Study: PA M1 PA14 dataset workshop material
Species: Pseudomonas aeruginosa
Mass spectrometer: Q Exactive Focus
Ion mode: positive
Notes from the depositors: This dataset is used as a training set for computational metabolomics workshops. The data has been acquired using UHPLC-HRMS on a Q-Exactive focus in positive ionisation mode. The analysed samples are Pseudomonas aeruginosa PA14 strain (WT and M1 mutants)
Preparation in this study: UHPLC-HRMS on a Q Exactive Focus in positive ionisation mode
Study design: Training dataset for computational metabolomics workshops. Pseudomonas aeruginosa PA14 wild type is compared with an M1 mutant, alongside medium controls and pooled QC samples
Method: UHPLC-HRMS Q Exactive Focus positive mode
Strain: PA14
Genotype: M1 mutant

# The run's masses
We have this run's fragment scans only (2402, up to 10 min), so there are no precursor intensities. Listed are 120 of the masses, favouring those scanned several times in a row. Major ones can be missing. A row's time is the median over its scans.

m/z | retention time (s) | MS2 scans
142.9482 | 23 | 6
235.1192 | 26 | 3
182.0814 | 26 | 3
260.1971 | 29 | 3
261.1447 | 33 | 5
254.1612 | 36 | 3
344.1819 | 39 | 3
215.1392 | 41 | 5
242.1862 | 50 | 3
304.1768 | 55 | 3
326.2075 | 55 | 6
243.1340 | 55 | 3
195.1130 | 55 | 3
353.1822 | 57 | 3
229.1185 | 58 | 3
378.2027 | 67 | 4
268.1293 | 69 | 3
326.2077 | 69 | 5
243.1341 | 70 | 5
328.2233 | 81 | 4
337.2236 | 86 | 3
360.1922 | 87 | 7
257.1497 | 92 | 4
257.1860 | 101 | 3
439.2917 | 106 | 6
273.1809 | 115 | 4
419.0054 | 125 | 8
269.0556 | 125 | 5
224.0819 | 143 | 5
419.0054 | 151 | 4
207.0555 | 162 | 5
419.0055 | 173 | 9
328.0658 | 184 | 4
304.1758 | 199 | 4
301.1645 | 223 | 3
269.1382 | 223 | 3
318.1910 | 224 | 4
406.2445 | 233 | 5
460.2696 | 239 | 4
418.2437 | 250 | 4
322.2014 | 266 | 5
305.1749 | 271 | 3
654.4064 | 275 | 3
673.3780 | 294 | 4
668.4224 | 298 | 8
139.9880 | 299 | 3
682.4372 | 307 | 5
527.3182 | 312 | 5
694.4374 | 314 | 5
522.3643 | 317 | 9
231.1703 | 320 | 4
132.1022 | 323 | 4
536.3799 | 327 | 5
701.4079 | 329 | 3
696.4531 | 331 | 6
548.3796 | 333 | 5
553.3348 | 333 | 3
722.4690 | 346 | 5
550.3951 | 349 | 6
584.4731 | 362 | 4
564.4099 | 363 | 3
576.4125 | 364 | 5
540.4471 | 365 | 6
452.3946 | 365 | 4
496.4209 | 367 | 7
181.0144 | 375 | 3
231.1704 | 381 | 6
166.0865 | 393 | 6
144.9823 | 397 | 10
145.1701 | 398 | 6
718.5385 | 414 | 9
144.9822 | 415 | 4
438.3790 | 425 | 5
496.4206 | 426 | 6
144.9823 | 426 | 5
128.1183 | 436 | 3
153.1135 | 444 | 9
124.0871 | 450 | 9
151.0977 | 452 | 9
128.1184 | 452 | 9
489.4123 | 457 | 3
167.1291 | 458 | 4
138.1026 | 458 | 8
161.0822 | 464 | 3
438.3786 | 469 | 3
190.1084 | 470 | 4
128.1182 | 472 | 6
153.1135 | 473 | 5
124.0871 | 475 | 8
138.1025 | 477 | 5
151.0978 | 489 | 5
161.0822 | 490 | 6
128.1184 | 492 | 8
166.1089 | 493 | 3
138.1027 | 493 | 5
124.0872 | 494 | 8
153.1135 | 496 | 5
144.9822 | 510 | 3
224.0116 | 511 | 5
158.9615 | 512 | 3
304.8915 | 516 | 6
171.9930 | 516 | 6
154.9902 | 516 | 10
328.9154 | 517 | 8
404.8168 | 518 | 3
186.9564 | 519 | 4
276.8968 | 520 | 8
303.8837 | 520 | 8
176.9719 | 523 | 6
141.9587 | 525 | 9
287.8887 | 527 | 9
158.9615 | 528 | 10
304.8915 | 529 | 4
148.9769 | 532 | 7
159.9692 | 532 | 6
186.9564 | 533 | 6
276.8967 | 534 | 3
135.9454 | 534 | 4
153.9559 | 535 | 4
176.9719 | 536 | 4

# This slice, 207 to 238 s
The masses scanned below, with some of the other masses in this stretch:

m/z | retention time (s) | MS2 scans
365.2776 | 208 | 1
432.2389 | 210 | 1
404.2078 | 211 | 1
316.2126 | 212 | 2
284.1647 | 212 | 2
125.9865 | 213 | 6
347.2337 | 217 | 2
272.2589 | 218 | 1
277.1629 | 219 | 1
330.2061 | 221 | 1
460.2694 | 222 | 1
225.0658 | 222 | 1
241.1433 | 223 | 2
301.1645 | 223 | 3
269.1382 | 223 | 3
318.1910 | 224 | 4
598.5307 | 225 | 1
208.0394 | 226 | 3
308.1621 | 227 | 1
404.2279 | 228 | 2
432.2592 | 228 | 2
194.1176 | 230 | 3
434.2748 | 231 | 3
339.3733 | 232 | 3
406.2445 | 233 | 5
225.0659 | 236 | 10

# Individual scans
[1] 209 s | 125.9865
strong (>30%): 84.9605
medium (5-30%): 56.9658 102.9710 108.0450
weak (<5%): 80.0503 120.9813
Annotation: Likely calcium adduct ion: CaC3H4NO2+. (p = 0.65)

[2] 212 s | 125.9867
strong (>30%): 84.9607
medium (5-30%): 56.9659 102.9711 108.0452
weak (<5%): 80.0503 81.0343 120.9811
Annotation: Likely calcium adduct ion: CaC3H4NO2+. (p = 0.65)

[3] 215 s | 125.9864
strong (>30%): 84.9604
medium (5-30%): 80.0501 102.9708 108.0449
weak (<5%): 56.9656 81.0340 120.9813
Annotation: Likely calcium adduct ion: CaC3H4NO2+. (p = 0.65)

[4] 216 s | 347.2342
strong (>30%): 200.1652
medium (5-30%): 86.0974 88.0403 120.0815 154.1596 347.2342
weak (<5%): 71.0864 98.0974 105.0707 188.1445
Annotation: Best ion formula, uncertain: C20H31N2O3+. (p = 0.57)

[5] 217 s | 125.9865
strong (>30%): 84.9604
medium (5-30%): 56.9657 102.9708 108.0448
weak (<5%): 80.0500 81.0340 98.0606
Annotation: Likely calcium adduct ion: CaC3H4NO2+. (p = 0.65)

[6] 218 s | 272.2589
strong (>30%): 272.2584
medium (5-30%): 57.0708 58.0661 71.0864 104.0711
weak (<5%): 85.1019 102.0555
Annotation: Fragments: 104.0711 C4H10NO2+, 58.0661 C3H8N+, 57.0708 C4H9+. [M+H]+ of C16H33NO2; probably 2-(Dodecyldimethylammonio)acetate, CCCCCCCCCCCC[N+](C)(C)CC(=O)[O-] or a near isomer. (p = 0.82) Class: Carboxylic acids and derivatives.

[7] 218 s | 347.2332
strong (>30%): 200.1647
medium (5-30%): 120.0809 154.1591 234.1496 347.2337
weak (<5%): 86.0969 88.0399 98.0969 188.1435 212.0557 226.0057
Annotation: Best ion formula, uncertain: C20H31N2O3+. (p = 0.57)

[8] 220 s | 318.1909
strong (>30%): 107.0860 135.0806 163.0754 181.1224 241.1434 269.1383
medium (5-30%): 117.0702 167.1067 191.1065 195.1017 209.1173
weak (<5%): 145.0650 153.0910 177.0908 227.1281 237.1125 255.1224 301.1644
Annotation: Peaks explained: 269.1383 C14H21O5+, 181.1224 C11H17O2+, 163.0754 C10H11O2+, 107.0860 C8H11+. The ion is C15H28NO6+. (p = 0.96)

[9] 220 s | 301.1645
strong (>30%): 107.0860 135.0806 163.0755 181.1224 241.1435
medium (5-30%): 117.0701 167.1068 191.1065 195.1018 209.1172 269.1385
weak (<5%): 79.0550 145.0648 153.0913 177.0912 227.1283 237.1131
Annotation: C15H25O6+; most likely C15H24O6 as [M+H]+. No structure assigned. (p = 0.96)

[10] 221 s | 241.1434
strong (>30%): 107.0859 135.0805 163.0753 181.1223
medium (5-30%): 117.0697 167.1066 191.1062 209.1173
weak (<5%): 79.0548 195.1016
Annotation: Assigned ions: 135.0805 C9H11O+, 107.0859 C8H11+. The ion is C13H21O4+. (p = 0.99)

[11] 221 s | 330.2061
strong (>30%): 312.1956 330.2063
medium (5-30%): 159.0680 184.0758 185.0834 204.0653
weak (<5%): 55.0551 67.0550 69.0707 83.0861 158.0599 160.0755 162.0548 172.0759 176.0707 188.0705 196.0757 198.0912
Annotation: Fragment formulas: 312.1956 C20H26NO2+, 204.0653 C11H10NO3+, 188.0705 C11H10NO2+, 184.0758 C12H10NO+, 176.0707 C10H10NO2+, 69.0707 C5H9+. Best formula C20H27NO3 as [M+H]+; not identified further.

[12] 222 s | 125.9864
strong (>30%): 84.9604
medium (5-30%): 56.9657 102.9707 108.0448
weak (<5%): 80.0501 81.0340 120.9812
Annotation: Likely calcium adduct ion: CaC3H4NO2+. (p = 0.65)

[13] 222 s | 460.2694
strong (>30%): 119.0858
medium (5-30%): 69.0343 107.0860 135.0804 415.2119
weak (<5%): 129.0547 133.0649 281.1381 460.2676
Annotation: Losses from the precursor: C2H7N to 415.2119. Candidate ion formulas, none certain: C26H38NO6+ 0.87. Assuming C26H38NO6+: peaks explained: 415.2119 C24H31O6+, 135.0804 C9H11O+, 119.0858 C9H11+. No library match.

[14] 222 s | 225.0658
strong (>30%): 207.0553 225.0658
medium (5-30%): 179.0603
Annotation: Losses from the precursor: H2O to 207.0553, CH2O2 to 179.0603. [M+H]+ of C13H8N2O2, probably phenazine-1-carboxylic acid, O=C(O)c1cccc2nc3ccccc3nc12. (p = 0.90). Class: Diazanaphthalenes.
Candidates for C13H8N2O2 [M+H]+, with the chance of each:
  phenazine-1-carboxylic acid, O=C(O)c1cccc2nc3ccccc3nc12: 0.90
  not listed: 0.10

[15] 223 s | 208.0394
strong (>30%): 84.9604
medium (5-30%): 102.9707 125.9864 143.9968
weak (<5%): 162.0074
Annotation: Likely calcium adduct ion: CaC7H10N3O2+. (p = 0.80)

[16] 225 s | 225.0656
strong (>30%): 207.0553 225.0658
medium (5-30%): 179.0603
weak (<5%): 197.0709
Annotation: Losses from the precursor: H2O to 207.0553, CH2O2 to 179.0603. [M+H]+ of C13H8N2O2, probably phenazine-1-carboxylic acid, O=C(O)c1cccc2nc3ccccc3nc12. (p = 0.90). Class: Diazanaphthalenes.
Candidates for C13H8N2O2 [M+H]+, with the chance of each:
  phenazine-1-carboxylic acid, O=C(O)c1cccc2nc3ccccc3nc12: 0.90
  not listed: 0.10

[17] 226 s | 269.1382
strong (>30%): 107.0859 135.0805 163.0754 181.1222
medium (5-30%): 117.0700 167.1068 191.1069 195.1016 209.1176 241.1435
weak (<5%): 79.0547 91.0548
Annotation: The ion is C14H21O5+. (p = 1.00)

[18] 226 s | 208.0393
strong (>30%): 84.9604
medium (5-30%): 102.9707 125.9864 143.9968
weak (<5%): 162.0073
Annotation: Likely calcium adduct ion: CaC7H10N3O2+. (p = 0.80)

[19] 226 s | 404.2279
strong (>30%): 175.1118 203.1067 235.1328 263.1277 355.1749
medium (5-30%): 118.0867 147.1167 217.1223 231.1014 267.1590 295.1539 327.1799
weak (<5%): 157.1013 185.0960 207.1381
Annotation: Fragments: 355.1749 C18H27O7+, 327.1799 C17H27O6+, 295.1539 C16H23O5+, 267.1590 C15H23O4+, 203.1067 C13H15O2+, 175.1118 C12H15O+. C19H34NO8+; most likely C19H30O8 as [M+NH4]+. No structure assigned. (p = 0.95)

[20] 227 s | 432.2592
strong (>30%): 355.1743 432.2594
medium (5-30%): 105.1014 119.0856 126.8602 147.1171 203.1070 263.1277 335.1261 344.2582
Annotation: By mass alone: 147.1171 C11H15+, 119.0856 C9H11+. Formula: undetermined. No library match.

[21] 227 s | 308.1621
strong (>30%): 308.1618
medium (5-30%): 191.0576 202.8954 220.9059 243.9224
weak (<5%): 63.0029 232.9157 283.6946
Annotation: The ion is C18H23NNaO2+. Another ion of the same compound would help confirm this.

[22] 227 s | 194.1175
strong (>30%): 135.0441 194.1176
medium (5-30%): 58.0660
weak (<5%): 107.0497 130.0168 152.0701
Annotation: Losses from the precursor: C3H9N to 135.0441. Tentatively (4-carboxyphenyl)methyl-trimethylazanium, C[N+](C)(C)Cc1ccc(C(=O)O)cc1 or a related isomer (C11H16NO2, [M]+). (p = 0.52).
Candidates for C11H16NO2 [M]+, with the chance of each:
  (4-carboxyphenyl)methyl-trimethylazanium, C[N+](C)(C)Cc1ccc(C(=O)O)cc1: 0.35
  (3-carboxyphenyl)methyl-trimethylazanium, C[N+](C)(C)Cc1cccc(C(=O)O)c1: 0.06
  not listed: 0.59

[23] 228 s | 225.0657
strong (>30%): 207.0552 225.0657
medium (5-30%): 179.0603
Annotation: Losses from the precursor: H2O to 207.0552, CH2O2 to 179.0603. [M+H]+ of C13H8N2O2, probably phenazine-1-carboxylic acid, O=C(O)c1cccc2nc3ccccc3nc12. (p = 0.90). Class: Diazanaphthalenes.
Candidates for C13H8N2O2 [M+H]+, with the chance of each:
  phenazine-1-carboxylic acid, O=C(O)c1cccc2nc3ccccc3nc12: 0.90
  not listed: 0.10

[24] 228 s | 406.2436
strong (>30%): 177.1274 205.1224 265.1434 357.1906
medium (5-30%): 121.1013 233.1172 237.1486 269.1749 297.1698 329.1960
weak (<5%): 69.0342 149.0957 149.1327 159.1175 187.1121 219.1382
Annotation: C19H36NO8+; most likely C19H32O8 as [M+NH4]+. No structure assigned. (p = 0.76) Class: Carboxylic acids and derivatives.

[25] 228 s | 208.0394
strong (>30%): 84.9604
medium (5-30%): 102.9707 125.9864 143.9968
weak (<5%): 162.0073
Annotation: Likely calcium adduct ion: CaC7H10N3O2+. (p = 0.80)

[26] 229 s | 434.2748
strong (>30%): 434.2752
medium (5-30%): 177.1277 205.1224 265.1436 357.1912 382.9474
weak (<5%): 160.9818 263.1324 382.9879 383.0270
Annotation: Candidate ion formulas, none certain: C21H40NO8+ 0.32. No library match.

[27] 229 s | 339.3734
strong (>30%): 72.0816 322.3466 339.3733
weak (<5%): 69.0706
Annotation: Losses from the precursor: NH3 to 322.3466. Fragment formulas: 322.3466 C22H44N+, 72.0816 C4H10N+. [M+H]+ of C22H46N2; probably N'-[(Z)-octadec-9-enyl]butane-1,4-diamine, CCCCCCCCC=CCCCCCCCCNCCCCN or a near isomer. (p = 0.76) Class: Organonitrogen compounds.

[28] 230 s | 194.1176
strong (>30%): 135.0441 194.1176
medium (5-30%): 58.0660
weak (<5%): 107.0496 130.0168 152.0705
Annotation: Losses from the precursor: C3H9N to 135.0441. Tentatively (4-carboxyphenyl)methyl-trimethylazanium, C[N+](C)(C)Cc1ccc(C(=O)O)cc1 or a related isomer (C11H16NO2, [M]+). (p = 0.52).
Candidates for C11H16NO2 [M]+, with the chance of each:
  (4-carboxyphenyl)methyl-trimethylazanium, C[N+](C)(C)Cc1ccc(C(=O)O)cc1: 0.35
  (3-carboxyphenyl)methyl-trimethylazanium, C[N+](C)(C)Cc1cccc(C(=O)O)c1: 0.06
  not listed: 0.59

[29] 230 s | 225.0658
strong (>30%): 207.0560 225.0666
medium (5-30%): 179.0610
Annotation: Losses from the precursor: H2O to 207.0560, CH2O2 to 179.0610. [M+H]+ of C13H8N2O2, probably phenazine-1-carboxylic acid, O=C(O)c1cccc2nc3ccccc3nc12. (p = 0.90). Class: Diazanaphthalenes.
Candidates for C13H8N2O2 [M+H]+, with the chance of each:
  phenazine-1-carboxylic acid, O=C(O)c1cccc2nc3ccccc3nc12: 0.90
  not listed: 0.10

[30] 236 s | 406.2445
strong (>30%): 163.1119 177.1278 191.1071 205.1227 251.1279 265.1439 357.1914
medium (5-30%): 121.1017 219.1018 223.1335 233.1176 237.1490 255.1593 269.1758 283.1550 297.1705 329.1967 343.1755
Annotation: C19H36NO8+; most likely C19H32O8 as [M+NH4]+. No structure assigned. A better scan would help confirm this. (p = 0.74)

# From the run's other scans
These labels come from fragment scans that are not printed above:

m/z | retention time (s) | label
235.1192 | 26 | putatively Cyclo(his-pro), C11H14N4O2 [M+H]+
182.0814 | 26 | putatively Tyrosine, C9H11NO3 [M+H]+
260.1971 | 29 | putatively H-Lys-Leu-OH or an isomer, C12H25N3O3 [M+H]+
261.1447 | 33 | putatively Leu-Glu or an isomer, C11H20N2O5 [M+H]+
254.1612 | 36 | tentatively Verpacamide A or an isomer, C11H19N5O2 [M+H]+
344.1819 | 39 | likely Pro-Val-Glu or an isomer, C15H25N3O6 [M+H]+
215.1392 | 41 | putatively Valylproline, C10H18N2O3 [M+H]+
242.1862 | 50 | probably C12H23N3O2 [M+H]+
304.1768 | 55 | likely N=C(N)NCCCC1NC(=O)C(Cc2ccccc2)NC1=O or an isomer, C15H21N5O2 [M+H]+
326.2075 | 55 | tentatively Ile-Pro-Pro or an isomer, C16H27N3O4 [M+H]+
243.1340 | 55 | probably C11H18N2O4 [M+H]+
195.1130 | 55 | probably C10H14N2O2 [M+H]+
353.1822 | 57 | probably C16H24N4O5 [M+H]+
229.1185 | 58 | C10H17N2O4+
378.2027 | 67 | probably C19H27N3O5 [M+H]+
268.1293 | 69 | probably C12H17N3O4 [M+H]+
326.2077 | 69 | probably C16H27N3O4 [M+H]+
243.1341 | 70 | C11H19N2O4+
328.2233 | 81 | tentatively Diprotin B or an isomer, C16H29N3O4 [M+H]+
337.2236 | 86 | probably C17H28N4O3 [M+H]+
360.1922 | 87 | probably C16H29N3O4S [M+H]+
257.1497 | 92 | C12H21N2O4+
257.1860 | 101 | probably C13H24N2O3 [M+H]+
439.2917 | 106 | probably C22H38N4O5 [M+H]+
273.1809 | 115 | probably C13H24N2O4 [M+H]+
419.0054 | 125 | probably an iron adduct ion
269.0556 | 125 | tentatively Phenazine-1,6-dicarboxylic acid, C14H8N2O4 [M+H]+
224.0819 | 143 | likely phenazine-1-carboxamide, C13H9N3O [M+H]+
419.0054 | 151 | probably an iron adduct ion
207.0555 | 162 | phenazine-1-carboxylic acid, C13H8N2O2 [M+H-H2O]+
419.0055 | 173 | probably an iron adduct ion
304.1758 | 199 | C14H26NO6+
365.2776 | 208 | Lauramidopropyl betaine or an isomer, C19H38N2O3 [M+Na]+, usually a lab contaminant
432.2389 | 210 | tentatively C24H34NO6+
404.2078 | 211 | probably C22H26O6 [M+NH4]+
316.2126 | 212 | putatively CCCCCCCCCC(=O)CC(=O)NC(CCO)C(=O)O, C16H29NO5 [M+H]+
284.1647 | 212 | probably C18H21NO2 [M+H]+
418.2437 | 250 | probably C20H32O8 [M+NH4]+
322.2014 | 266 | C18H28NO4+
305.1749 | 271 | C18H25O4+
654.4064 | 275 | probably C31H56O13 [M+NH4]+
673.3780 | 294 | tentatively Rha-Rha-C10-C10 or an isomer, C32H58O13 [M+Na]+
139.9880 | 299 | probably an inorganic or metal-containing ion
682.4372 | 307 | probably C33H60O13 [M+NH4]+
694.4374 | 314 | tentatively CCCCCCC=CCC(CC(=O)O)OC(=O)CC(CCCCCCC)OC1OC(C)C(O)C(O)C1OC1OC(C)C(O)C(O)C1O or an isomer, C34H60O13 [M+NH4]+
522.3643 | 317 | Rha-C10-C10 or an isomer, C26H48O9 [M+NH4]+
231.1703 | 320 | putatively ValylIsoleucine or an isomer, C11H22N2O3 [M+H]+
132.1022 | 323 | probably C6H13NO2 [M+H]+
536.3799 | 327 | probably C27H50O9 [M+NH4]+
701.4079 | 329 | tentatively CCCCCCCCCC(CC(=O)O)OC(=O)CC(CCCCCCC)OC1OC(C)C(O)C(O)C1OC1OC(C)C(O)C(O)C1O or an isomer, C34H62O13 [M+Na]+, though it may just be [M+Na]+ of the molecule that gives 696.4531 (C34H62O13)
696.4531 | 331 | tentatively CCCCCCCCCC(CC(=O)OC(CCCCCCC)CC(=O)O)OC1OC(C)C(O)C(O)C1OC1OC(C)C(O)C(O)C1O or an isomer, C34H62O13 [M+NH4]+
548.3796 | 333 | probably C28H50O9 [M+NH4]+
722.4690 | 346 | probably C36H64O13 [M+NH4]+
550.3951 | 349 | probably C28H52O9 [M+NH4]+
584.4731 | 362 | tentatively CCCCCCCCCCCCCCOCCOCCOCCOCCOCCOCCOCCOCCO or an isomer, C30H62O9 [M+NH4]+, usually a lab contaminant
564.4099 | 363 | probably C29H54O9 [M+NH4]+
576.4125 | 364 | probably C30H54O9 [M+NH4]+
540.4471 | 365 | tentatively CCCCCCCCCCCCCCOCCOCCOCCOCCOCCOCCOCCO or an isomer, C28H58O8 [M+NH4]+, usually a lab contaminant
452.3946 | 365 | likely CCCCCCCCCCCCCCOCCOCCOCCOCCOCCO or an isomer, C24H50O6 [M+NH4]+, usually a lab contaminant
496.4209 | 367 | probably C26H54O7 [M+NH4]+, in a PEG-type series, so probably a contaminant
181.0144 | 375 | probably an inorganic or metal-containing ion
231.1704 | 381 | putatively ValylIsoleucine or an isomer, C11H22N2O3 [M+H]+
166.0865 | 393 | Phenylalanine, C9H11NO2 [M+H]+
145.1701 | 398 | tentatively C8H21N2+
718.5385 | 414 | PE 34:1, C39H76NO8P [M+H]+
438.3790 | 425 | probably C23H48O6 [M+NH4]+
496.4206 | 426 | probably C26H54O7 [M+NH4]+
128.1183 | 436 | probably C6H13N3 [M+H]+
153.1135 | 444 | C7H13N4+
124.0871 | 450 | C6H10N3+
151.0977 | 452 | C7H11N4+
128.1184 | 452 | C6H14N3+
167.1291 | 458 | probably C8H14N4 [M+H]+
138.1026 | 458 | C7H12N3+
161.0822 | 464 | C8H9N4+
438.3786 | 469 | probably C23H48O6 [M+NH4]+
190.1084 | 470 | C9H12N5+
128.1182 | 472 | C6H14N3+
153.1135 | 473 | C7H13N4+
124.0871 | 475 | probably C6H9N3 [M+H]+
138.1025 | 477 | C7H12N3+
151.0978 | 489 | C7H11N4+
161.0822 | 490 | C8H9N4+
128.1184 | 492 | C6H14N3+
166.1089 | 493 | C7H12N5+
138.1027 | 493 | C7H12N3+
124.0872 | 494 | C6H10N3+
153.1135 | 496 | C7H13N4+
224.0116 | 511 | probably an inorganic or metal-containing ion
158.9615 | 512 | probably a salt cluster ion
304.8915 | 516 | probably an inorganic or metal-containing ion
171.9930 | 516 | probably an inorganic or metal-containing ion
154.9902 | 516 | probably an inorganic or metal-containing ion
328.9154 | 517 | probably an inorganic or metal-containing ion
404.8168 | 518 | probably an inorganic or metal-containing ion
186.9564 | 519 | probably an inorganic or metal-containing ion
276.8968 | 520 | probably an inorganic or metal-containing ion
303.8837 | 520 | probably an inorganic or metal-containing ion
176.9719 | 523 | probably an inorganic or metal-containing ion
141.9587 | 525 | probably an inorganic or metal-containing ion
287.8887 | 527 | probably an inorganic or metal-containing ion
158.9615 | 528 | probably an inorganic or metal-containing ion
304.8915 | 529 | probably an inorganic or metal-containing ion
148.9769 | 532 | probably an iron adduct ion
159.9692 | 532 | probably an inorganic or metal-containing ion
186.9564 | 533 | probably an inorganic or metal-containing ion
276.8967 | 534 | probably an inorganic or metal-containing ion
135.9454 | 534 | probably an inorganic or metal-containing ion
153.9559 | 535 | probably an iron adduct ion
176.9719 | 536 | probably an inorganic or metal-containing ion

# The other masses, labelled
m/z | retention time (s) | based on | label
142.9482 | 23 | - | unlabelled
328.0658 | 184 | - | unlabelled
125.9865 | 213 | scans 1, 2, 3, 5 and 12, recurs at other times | probably a calcium adduct ion (perhaps background, or a peak's tail)
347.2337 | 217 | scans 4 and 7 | tentatively C20H31N2O3+
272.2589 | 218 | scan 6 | likely 2-(Dodecyldimethylammonio)acetate or an isomer, C16H33NO2 [M+H]+, usually a lab contaminant
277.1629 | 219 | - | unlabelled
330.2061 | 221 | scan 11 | probably C20H27NO3 [M+H]+
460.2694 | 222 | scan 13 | unlabelled
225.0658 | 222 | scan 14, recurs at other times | likely phenazine-1-carboxylic acid, C13H8N2O2 [M+H]+ (perhaps background, or a peak's tail)
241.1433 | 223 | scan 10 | C13H21O4+
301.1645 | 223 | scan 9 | probably C15H24O6 [M+H]+
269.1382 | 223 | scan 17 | C14H21O5+
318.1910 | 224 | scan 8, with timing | probably [M+NH4]+ of the molecule that gives 301.1645 (C15H24O6)
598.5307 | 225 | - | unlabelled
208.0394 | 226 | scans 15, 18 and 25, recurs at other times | probably a calcium adduct ion (perhaps background, or a peak's tail)
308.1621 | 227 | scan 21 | probably C18H23NNaO2+
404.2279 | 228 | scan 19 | probably C19H30O8 [M+NH4]+
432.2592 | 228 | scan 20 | unlabelled
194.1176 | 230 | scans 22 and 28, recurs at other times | tentatively (4-carboxyphenyl)methyl-trimethylazanium or an isomer, C11H16NO2 [M]+, usually a lab contaminant (perhaps background, or a peak's tail)
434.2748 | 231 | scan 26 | unlabelled
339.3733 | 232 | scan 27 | likely N'-[(Z)-octadec-9-enyl]butane-1,4-diamine or an isomer, C22H46N2 [M+H]+
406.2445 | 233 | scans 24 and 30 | probably C19H32O8 [M+NH4]+
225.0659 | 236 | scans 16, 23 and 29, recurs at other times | likely phenazine-1-carboxylic acid, C13H8N2O2 [M+H]+ (perhaps background, or a peak's tail)
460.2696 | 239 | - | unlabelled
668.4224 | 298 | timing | probably [M+NH4]+ of the molecule that gives 673.3780 (tentatively Rha-Rha-C10-C10 or an isomer)
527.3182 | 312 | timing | probably [M+Na]+ of the molecule that gives 522.3643 (Rha-C10-C10 or an isomer)
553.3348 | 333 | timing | probably [M+Na]+ of the molecule that gives 548.3796 (C28H50O9)
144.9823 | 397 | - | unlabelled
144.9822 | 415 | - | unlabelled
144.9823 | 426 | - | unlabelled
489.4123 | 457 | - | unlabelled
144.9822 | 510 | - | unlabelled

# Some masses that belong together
- At 223 s, 2 masses probably come from one molecule, C15H24O6: 301.1645 [M+H]+ and 318.1910 [M+NH4]+.
- At 294 s, 2 masses probably come from one molecule, tentatively Rha-Rha-C10-C10 or an isomer (C32H58O13): 673.3780 [M+Na]+ and 668.4224 [M+NH4]+.
- At 317 s, 2 masses probably come from one molecule, Rha-C10-C10 or an isomer (C26H48O9): 522.3643 [M+NH4]+ and 527.3182 [M+Na]+.
- At 333 s, 2 masses probably come from one molecule, C28H50O9: 548.3796 [M+NH4]+ and 553.3348 [M+Na]+.